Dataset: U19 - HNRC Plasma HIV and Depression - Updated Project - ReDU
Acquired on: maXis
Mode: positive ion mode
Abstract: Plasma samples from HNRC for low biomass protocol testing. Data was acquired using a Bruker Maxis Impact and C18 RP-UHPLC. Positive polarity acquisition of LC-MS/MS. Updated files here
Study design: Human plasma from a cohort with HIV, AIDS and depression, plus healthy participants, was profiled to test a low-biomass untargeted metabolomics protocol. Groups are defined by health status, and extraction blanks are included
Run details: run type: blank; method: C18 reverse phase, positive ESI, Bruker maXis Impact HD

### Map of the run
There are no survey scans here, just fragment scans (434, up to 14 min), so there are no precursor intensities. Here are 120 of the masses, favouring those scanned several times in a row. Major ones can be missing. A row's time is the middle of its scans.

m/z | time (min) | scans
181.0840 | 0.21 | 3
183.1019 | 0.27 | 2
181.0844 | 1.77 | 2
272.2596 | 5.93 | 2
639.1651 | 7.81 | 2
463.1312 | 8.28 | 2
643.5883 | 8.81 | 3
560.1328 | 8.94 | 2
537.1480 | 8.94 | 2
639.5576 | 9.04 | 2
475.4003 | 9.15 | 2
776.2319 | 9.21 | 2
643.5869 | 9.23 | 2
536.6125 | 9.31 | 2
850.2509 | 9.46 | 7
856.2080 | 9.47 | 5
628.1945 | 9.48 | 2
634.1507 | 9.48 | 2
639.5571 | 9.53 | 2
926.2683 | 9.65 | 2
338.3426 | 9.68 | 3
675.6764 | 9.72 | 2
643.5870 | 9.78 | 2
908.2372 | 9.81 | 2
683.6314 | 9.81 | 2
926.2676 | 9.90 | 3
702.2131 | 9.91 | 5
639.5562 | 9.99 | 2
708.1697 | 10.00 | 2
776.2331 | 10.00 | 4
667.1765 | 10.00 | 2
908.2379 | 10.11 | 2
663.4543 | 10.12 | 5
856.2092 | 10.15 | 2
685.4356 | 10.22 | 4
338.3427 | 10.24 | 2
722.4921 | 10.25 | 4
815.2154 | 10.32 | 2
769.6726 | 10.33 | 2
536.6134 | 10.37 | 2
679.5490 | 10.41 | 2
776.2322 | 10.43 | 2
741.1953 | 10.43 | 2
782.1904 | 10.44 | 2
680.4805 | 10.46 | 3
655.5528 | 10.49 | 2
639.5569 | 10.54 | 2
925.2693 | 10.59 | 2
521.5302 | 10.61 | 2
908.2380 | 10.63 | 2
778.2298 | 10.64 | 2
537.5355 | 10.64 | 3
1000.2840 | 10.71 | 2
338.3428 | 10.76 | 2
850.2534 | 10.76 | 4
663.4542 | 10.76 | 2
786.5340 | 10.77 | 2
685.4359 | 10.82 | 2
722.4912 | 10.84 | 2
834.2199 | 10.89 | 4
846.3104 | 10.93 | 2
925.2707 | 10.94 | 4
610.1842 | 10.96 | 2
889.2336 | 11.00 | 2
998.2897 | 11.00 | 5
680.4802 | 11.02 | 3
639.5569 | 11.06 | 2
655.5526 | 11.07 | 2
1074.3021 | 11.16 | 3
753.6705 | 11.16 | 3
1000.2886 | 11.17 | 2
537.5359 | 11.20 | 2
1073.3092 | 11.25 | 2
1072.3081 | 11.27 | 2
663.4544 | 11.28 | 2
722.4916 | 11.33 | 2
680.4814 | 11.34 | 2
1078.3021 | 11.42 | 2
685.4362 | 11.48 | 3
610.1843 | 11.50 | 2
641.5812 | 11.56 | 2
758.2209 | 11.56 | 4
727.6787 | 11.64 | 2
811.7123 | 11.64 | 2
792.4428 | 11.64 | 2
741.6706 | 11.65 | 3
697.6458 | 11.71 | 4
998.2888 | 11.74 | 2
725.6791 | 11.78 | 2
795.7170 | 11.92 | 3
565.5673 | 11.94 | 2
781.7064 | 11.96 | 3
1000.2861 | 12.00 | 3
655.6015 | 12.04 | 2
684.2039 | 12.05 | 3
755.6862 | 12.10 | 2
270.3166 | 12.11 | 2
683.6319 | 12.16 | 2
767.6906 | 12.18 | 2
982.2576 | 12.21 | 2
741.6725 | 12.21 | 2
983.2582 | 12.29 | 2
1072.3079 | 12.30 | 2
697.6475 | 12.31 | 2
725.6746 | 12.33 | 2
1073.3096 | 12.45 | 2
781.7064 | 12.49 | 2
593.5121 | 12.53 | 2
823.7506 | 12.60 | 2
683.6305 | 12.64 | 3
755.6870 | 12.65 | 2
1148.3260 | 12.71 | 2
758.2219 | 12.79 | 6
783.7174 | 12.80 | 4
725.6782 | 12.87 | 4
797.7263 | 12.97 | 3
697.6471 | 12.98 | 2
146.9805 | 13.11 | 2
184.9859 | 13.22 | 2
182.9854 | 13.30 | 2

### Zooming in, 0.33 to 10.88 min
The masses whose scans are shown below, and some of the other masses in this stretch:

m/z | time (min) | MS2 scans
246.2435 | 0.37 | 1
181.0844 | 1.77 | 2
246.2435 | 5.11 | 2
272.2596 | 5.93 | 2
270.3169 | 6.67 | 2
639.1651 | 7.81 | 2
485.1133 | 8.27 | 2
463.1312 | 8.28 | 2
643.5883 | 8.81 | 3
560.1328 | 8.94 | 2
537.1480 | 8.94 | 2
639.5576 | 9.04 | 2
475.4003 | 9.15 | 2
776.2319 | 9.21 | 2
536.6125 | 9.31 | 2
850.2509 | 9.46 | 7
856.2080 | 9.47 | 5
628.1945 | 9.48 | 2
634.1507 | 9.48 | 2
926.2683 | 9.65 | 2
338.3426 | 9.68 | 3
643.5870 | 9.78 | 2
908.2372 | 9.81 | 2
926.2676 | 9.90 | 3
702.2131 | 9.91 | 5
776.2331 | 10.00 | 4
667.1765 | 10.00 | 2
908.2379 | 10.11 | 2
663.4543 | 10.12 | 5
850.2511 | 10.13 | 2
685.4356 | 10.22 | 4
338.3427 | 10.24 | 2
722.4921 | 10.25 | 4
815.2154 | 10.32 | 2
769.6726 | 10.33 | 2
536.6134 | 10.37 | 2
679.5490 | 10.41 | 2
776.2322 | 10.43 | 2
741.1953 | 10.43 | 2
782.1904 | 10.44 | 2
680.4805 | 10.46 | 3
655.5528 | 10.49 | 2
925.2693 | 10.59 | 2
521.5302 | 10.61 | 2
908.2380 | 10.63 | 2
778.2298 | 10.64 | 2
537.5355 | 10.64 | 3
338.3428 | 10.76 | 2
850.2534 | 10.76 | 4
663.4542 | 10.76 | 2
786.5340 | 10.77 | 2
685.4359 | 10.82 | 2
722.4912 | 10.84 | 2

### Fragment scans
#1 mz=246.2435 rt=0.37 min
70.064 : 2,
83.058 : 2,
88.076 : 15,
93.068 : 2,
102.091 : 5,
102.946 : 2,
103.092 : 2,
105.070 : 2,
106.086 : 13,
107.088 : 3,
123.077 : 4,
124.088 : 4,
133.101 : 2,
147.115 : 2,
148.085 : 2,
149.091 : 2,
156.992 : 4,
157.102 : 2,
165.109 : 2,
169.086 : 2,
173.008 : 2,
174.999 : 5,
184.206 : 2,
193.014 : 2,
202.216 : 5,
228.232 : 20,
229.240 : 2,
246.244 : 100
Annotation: Ion formula C14H32NO2+; adduct and structure open.
Fragment ions: 246.244 C14H32NO2+ precursor | 228.232 C14H30NO+ loss of H2O | 202.216 C12H28NO+ loss of C2H4O | 184.206 C12H26N+ loss of C2H6O2

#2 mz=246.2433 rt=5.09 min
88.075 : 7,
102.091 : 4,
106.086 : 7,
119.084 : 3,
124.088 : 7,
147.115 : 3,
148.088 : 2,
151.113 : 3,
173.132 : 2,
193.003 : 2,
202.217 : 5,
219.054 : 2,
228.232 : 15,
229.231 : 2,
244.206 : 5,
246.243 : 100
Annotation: Ion formula C14H32NO2+; adduct and structure open.
Fragment ions: 246.243 C14H32NO2+ precursor | 228.232 C14H30NO+ loss of H2O | 202.217 C12H28NO+ loss of C2H4O | 106.086 C4H12NO2+ | 102.091 C5H12NO+ | 88.075 C4H10NO+
Ranked candidates: 2-[decyl(2-hydroxyethyl)amino]ethanol, CCCCCCCCCCN(CCO)CCO as [M+H]+, p=0.45 | Myristic acid, CCCCCCCCCCCCCC(=O)O as [M+NH4]+, p=0.07 | not listed, p=0.48

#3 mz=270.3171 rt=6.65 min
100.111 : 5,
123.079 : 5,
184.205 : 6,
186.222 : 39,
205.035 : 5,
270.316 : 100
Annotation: Ion formula C18H40N+; adduct and structure open. Class: Organonitrogen compounds.
Fragment ions: 270.316 C18H40N+ precursor | 186.222 C12H28N+ loss of C6H12 | 184.205 C12H26N+ loss of C6H14

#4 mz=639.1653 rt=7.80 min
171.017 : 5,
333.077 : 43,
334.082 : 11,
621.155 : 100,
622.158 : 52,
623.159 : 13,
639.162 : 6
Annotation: Formula only (level 4): ion C25H30F3N2O14+; adduct uncertain.
Fragment ions: 639.162 C25H30F3N2O14+ precursor | 622.158 C25H29F3N2O13+• | 621.155 C25H28F3N2O13+ loss of H2O | 171.017 C7H2F3N2+

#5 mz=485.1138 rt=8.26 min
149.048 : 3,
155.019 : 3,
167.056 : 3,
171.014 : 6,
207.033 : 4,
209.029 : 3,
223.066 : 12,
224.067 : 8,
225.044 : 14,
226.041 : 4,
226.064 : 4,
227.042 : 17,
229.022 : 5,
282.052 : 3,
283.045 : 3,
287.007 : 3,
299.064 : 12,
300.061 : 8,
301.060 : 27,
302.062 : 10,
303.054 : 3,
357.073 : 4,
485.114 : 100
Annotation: Likely siloxane background ion.

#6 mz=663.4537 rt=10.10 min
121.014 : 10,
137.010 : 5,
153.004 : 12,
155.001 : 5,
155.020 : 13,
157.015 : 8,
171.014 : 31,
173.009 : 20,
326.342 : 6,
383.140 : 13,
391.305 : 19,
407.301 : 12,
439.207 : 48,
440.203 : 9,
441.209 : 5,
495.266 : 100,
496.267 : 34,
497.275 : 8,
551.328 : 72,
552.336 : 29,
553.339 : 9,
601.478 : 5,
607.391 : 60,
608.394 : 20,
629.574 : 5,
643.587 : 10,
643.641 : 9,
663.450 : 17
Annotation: Likely Tris(2,4-di-tert-butylphenyl)phosphate, CC(C)(C)c1ccc(OP(=O)(Oc2ccc(C(C)(C)C)cc2C(C)(C)C)Oc2ccc(C(C)(C)C)cc2C(C)(C)C)c(C(C)(C)C)c1 (C42H63O4P, [M+H]+). Class: Organic phosphoric acids and derivatives.
Fragment ions: 663.450 C42H64O4P+ precursor | 607.391 C38H56O4P+ loss of C4H8 | 552.336 C34H49O4P+• | 551.328 C34H48O4P+ | 495.266 C30H40O4P+ | 383.140 C22H24O4P+
Ranked candidates for C42H63O4P [M+H]+: Tris(2,4-di-tert-butylphenyl)phosphate, CC(C)(C)c1ccc(OP(=O)(Oc2ccc(C(C)(C)C)cc2C(C)(C)C)Oc2ccc(C(C)(C)C)cc2C(C)(C)C)c(C(C)(C)C)c1, p=0.80 | not listed, p=0.20

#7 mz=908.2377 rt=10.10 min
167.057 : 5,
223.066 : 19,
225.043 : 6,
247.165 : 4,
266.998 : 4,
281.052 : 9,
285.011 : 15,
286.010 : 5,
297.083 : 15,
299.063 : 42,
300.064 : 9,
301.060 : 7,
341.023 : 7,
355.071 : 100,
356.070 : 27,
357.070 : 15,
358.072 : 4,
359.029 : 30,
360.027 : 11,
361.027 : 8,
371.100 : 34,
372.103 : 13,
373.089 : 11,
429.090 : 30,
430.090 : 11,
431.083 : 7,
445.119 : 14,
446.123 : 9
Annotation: Likely siloxane background ion.

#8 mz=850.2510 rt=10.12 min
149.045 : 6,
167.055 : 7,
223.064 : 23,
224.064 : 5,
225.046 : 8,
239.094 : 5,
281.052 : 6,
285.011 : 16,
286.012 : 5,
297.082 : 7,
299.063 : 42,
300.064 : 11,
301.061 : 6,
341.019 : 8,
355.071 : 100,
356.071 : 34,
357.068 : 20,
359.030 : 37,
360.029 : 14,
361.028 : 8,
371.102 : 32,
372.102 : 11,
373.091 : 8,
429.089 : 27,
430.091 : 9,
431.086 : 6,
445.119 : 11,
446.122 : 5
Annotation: Likely siloxane background ion.

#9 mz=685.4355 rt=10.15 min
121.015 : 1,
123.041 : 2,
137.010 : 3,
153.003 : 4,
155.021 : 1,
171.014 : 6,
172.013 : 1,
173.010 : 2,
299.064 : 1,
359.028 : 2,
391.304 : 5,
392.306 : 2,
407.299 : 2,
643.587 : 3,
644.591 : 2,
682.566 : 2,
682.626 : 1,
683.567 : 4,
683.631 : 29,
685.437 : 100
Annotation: Ion formula C42H63NaO4P+; adduct and structure open. Another ion of the same compound would help confirm this.

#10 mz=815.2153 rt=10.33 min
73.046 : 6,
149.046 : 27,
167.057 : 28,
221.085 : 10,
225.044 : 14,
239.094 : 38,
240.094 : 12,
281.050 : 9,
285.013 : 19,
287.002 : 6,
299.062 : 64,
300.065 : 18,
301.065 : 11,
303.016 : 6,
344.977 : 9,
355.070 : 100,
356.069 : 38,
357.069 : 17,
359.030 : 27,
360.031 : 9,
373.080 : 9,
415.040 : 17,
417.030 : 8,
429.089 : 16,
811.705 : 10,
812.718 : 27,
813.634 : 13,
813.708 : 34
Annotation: Likely siloxane background ion.

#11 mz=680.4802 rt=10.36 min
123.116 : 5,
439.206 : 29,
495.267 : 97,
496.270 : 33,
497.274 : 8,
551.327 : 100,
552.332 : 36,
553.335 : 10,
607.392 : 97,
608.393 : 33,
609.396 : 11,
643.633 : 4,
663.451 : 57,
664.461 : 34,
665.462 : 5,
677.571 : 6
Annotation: Likely Tris(2,4-di-tert-butylphenyl)phosphate, CC(C)(C)c1ccc(OP(=O)(Oc2ccc(C(C)(C)C)cc2C(C)(C)C)Oc2ccc(C(C)(C)C)cc2C(C)(C)C)c(C(C)(C)C)c1 (C42H63O4P, [M+NH4]+). Class: Organic phosphoric acids and derivatives.
Fragment ions: 664.461 C42H65O4P+• | 663.451 C42H64O4P+ loss of NH3 | 607.392 C38H56O4P+ loss of C4H11N | 551.327 C34H48O4P+ | 495.267 C30H40O4P+ | 439.206 C26H32O4P+ | 123.116 C9H15+
Ranked candidates for C42H63O4P [M+NH4]+: Tris(2,4-di-tert-butylphenyl)phosphate, CC(C)(C)c1ccc(OP(=O)(Oc2ccc(C(C)(C)C)cc2C(C)(C)C)Oc2ccc(C(C)(C)C)cc2C(C)(C)C)c(C(C)(C)C)c1, p=0.82 | not listed, p=0.18

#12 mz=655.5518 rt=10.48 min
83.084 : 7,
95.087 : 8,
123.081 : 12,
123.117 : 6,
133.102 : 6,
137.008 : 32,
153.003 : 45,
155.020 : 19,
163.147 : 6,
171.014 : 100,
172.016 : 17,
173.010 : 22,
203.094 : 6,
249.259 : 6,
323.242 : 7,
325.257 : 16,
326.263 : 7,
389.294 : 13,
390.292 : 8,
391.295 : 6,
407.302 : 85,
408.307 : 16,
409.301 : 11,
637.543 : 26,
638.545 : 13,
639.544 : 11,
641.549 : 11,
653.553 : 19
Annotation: Losses from the precursor: H2O to 637.543. Low-mass fragments fit 133.102 C10H13+, 123.117 C9H15+. Formula: undetermined. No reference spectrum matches.

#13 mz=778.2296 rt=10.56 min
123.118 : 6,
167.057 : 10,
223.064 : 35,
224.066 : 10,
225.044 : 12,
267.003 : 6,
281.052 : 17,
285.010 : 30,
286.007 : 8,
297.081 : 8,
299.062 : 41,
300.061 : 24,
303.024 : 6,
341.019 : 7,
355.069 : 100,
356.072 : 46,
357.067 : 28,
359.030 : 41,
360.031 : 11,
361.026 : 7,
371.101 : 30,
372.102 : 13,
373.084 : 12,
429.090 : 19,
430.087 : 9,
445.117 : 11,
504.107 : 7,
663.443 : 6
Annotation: Low-mass fragments fit 123.118 C9H15+. Formula: undetermined. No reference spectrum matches.

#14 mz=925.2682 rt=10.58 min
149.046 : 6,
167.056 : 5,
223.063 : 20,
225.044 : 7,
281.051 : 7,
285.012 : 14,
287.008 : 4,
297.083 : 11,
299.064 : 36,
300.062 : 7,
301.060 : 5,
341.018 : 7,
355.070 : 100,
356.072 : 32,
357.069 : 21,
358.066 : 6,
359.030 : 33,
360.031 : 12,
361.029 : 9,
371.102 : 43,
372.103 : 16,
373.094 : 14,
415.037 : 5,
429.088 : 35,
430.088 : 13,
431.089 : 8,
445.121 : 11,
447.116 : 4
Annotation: Likely siloxane background ion.

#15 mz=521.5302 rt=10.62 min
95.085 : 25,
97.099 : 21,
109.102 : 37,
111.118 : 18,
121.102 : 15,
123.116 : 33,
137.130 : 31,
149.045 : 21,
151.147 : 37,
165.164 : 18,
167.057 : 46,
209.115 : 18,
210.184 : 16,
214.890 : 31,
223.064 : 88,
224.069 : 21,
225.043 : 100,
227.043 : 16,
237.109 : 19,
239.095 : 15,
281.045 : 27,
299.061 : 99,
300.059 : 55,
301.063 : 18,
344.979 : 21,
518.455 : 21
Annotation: Likely siloxane background ion.

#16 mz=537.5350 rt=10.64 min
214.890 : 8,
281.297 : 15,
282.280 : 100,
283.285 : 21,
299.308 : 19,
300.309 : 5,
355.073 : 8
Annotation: Tentative composition C34H69N2O2+. This spectrum alone may not be enough to confirm it.
Fragment ions: 282.280 C18H36NO+ | 281.297 C18H37N2+
Ranked candidates for C34H68N2O2 [M+H]+: N-[2-(hexadecanoylamino)ethyl]hexadecanamide, CCCCCCCCCCCCCCCC(=O)NCCNC(=O)CCCCCCCCCCCCCCC, p=0.42 | not listed, p=0.58

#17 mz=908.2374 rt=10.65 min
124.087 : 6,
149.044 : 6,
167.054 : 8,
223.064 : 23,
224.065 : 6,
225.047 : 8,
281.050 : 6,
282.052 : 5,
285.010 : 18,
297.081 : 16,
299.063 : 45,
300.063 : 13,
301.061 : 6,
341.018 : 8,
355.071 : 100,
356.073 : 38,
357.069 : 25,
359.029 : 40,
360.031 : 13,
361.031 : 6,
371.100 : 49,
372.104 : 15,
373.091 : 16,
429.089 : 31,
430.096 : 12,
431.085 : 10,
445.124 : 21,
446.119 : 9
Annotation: Likely siloxane background ion.

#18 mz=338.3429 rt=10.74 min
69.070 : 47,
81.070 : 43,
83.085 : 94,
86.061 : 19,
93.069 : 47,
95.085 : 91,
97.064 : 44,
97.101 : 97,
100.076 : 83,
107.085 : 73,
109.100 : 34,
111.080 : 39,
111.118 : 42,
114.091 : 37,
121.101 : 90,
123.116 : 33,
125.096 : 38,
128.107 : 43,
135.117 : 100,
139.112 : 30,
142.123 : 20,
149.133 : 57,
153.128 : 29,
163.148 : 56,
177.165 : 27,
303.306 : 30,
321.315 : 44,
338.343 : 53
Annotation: Ion C22H44NO+, likely [M+H]+ of C22H43NO; structure open. Class: Fatty Acyls.
Fragment ions: 338.343 C22H44NO+ precursor | 321.315 C22H41O+ loss of NH3 | 303.306 C22H39+ loss of H2O + NH3 | 177.165 C13H21+ | 163.148 C12H19+ | 153.128 C10H17O+ | 149.133 C11H17+ | 142.123 C8H16NO+ | 139.112 C9H15O+ | 135.117 C10H15+ | 128.107 C7H14NO+ | 125.096 C8H13O+ | 123.116 C9H15+ | 121.101 C9H13+ | 114.091 C6H12NO+ | 111.118 C8H15+ | 111.080 C7H11O+ | 107.085 C8H11+ | 100.076 C5H10NO+ | 97.101 C7H13+ | 97.064 C6H9O+ | 95.085 C7H11+ | 93.069 C7H9+ | 86.061 C4H8NO+ | 83.085 C6H11+ | 81.070 C6H9+ | 69.070 C5H9+

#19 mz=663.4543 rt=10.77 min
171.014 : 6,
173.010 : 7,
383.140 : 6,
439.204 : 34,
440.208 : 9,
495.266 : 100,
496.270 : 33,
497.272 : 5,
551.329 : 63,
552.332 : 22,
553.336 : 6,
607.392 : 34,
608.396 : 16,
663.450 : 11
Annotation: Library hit: Tris(2,4-di-tert-butylphenyl)phosphate; C42H63O4P; [M+H]+; CC(C)(C)c1ccc(OP(=O)(Oc2ccc(C(C)(C)C)cc2C(C)(C)C)Oc2ccc(C(C)(C)C)cc2C(C)(C)C)c(C(C)(C)C)c1.
Fragment ions: 663.450 C42H64O4P+ precursor | 607.392 C38H56O4P+ loss of C4H8 | 551.329 C34H48O4P+ | 495.266 C30H40O4P+ | 439.204 C26H32O4P+ | 383.140 C22H24O4P+

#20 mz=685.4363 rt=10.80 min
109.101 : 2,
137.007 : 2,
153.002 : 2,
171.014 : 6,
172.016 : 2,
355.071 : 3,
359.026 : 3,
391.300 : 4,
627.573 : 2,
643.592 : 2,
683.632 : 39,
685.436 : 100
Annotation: Appears at about the same time as scan 19, and the two masses fit one molecule, C42H63O4P, as [M+H]+ there and [M+Na]+ here. So this ion is probably C42H63NaO4P+.

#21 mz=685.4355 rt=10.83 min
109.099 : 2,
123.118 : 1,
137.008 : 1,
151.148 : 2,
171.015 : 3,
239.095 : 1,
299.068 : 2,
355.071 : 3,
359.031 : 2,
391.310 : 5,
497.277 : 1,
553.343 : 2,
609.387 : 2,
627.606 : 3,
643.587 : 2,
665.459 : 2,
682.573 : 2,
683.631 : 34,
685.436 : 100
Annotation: Comes out with scan 19, and together they fit one molecule, C42H63O4P, as [M+H]+ there and [M+Na]+ here. So this ion is probably C42H63NaO4P+.

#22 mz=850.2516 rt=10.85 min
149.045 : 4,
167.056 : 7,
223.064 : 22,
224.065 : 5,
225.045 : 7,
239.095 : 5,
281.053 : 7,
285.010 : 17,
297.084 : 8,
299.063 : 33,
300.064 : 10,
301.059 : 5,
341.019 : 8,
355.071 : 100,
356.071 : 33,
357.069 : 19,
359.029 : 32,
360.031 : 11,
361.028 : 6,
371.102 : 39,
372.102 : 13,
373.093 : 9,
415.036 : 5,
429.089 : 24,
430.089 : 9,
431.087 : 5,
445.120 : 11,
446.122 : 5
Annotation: Likely siloxane background ion.

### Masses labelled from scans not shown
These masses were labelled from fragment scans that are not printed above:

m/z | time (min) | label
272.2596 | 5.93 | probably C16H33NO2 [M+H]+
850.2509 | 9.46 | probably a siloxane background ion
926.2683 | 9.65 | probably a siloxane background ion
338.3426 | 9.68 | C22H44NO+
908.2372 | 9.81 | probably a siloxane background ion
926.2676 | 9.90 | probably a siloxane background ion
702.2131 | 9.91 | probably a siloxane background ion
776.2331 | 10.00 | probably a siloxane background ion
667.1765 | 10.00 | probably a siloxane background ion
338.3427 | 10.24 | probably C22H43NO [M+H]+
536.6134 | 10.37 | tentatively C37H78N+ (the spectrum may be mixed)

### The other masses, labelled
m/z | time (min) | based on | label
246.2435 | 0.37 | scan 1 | C14H32NO2+
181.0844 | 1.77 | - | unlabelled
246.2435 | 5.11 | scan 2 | C14H32NO2+
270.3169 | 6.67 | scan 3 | C18H40N+
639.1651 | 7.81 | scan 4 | C25H30F3N2O14+
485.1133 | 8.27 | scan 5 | probably a siloxane background ion
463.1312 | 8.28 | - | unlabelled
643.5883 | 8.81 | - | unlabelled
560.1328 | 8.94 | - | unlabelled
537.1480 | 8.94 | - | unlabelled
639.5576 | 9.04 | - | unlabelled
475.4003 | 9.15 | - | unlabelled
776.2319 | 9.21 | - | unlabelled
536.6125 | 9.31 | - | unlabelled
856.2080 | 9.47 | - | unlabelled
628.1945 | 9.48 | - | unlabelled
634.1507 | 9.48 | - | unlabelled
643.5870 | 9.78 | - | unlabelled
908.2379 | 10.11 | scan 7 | probably a siloxane background ion
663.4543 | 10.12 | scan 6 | likely Tris(2,4-di-tert-butylphenyl)phosphate, C42H63O4P [M+H]+, usually a lab contaminant
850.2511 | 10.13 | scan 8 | probably a siloxane background ion
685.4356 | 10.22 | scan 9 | probably C42H63NaO4P+
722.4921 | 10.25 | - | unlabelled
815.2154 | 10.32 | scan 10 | probably a siloxane background ion
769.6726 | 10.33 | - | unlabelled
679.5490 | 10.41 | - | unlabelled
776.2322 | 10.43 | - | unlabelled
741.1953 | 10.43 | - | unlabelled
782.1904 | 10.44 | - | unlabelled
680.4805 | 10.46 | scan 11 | likely Tris(2,4-di-tert-butylphenyl)phosphate, C42H63O4P [M+NH4]+, usually a lab contaminant
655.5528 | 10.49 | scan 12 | unlabelled
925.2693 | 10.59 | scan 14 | probably a siloxane background ion
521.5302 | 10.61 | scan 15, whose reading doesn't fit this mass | unlabelled
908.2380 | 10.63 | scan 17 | probably a siloxane background ion
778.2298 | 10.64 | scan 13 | unlabelled
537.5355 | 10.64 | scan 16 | tentatively C34H69N2O2+
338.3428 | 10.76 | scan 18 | probably C22H43NO [M+H]+
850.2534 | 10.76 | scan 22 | probably a siloxane background ion
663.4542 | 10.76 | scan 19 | putatively Tris(2,4-di-tert-butylphenyl)phosphate, C42H63O4P [M+H]+, usually a lab contaminant
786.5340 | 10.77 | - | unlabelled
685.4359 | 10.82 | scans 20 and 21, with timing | probably [M+Na]+ of the molecule that gives 663.4542 (putatively Tris(2,4-di-tert-butylphenyl)phosphate), usually a lab contaminant
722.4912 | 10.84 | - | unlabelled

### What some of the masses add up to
- At 10.76 min, 2 masses probably come from one molecule, putatively Tris(2,4-di-tert-butylphenyl)phosphate (C42H63O4P), usually a lab contaminant: 663.4542 [M+H]+ and 685.4359 [M+Na]+.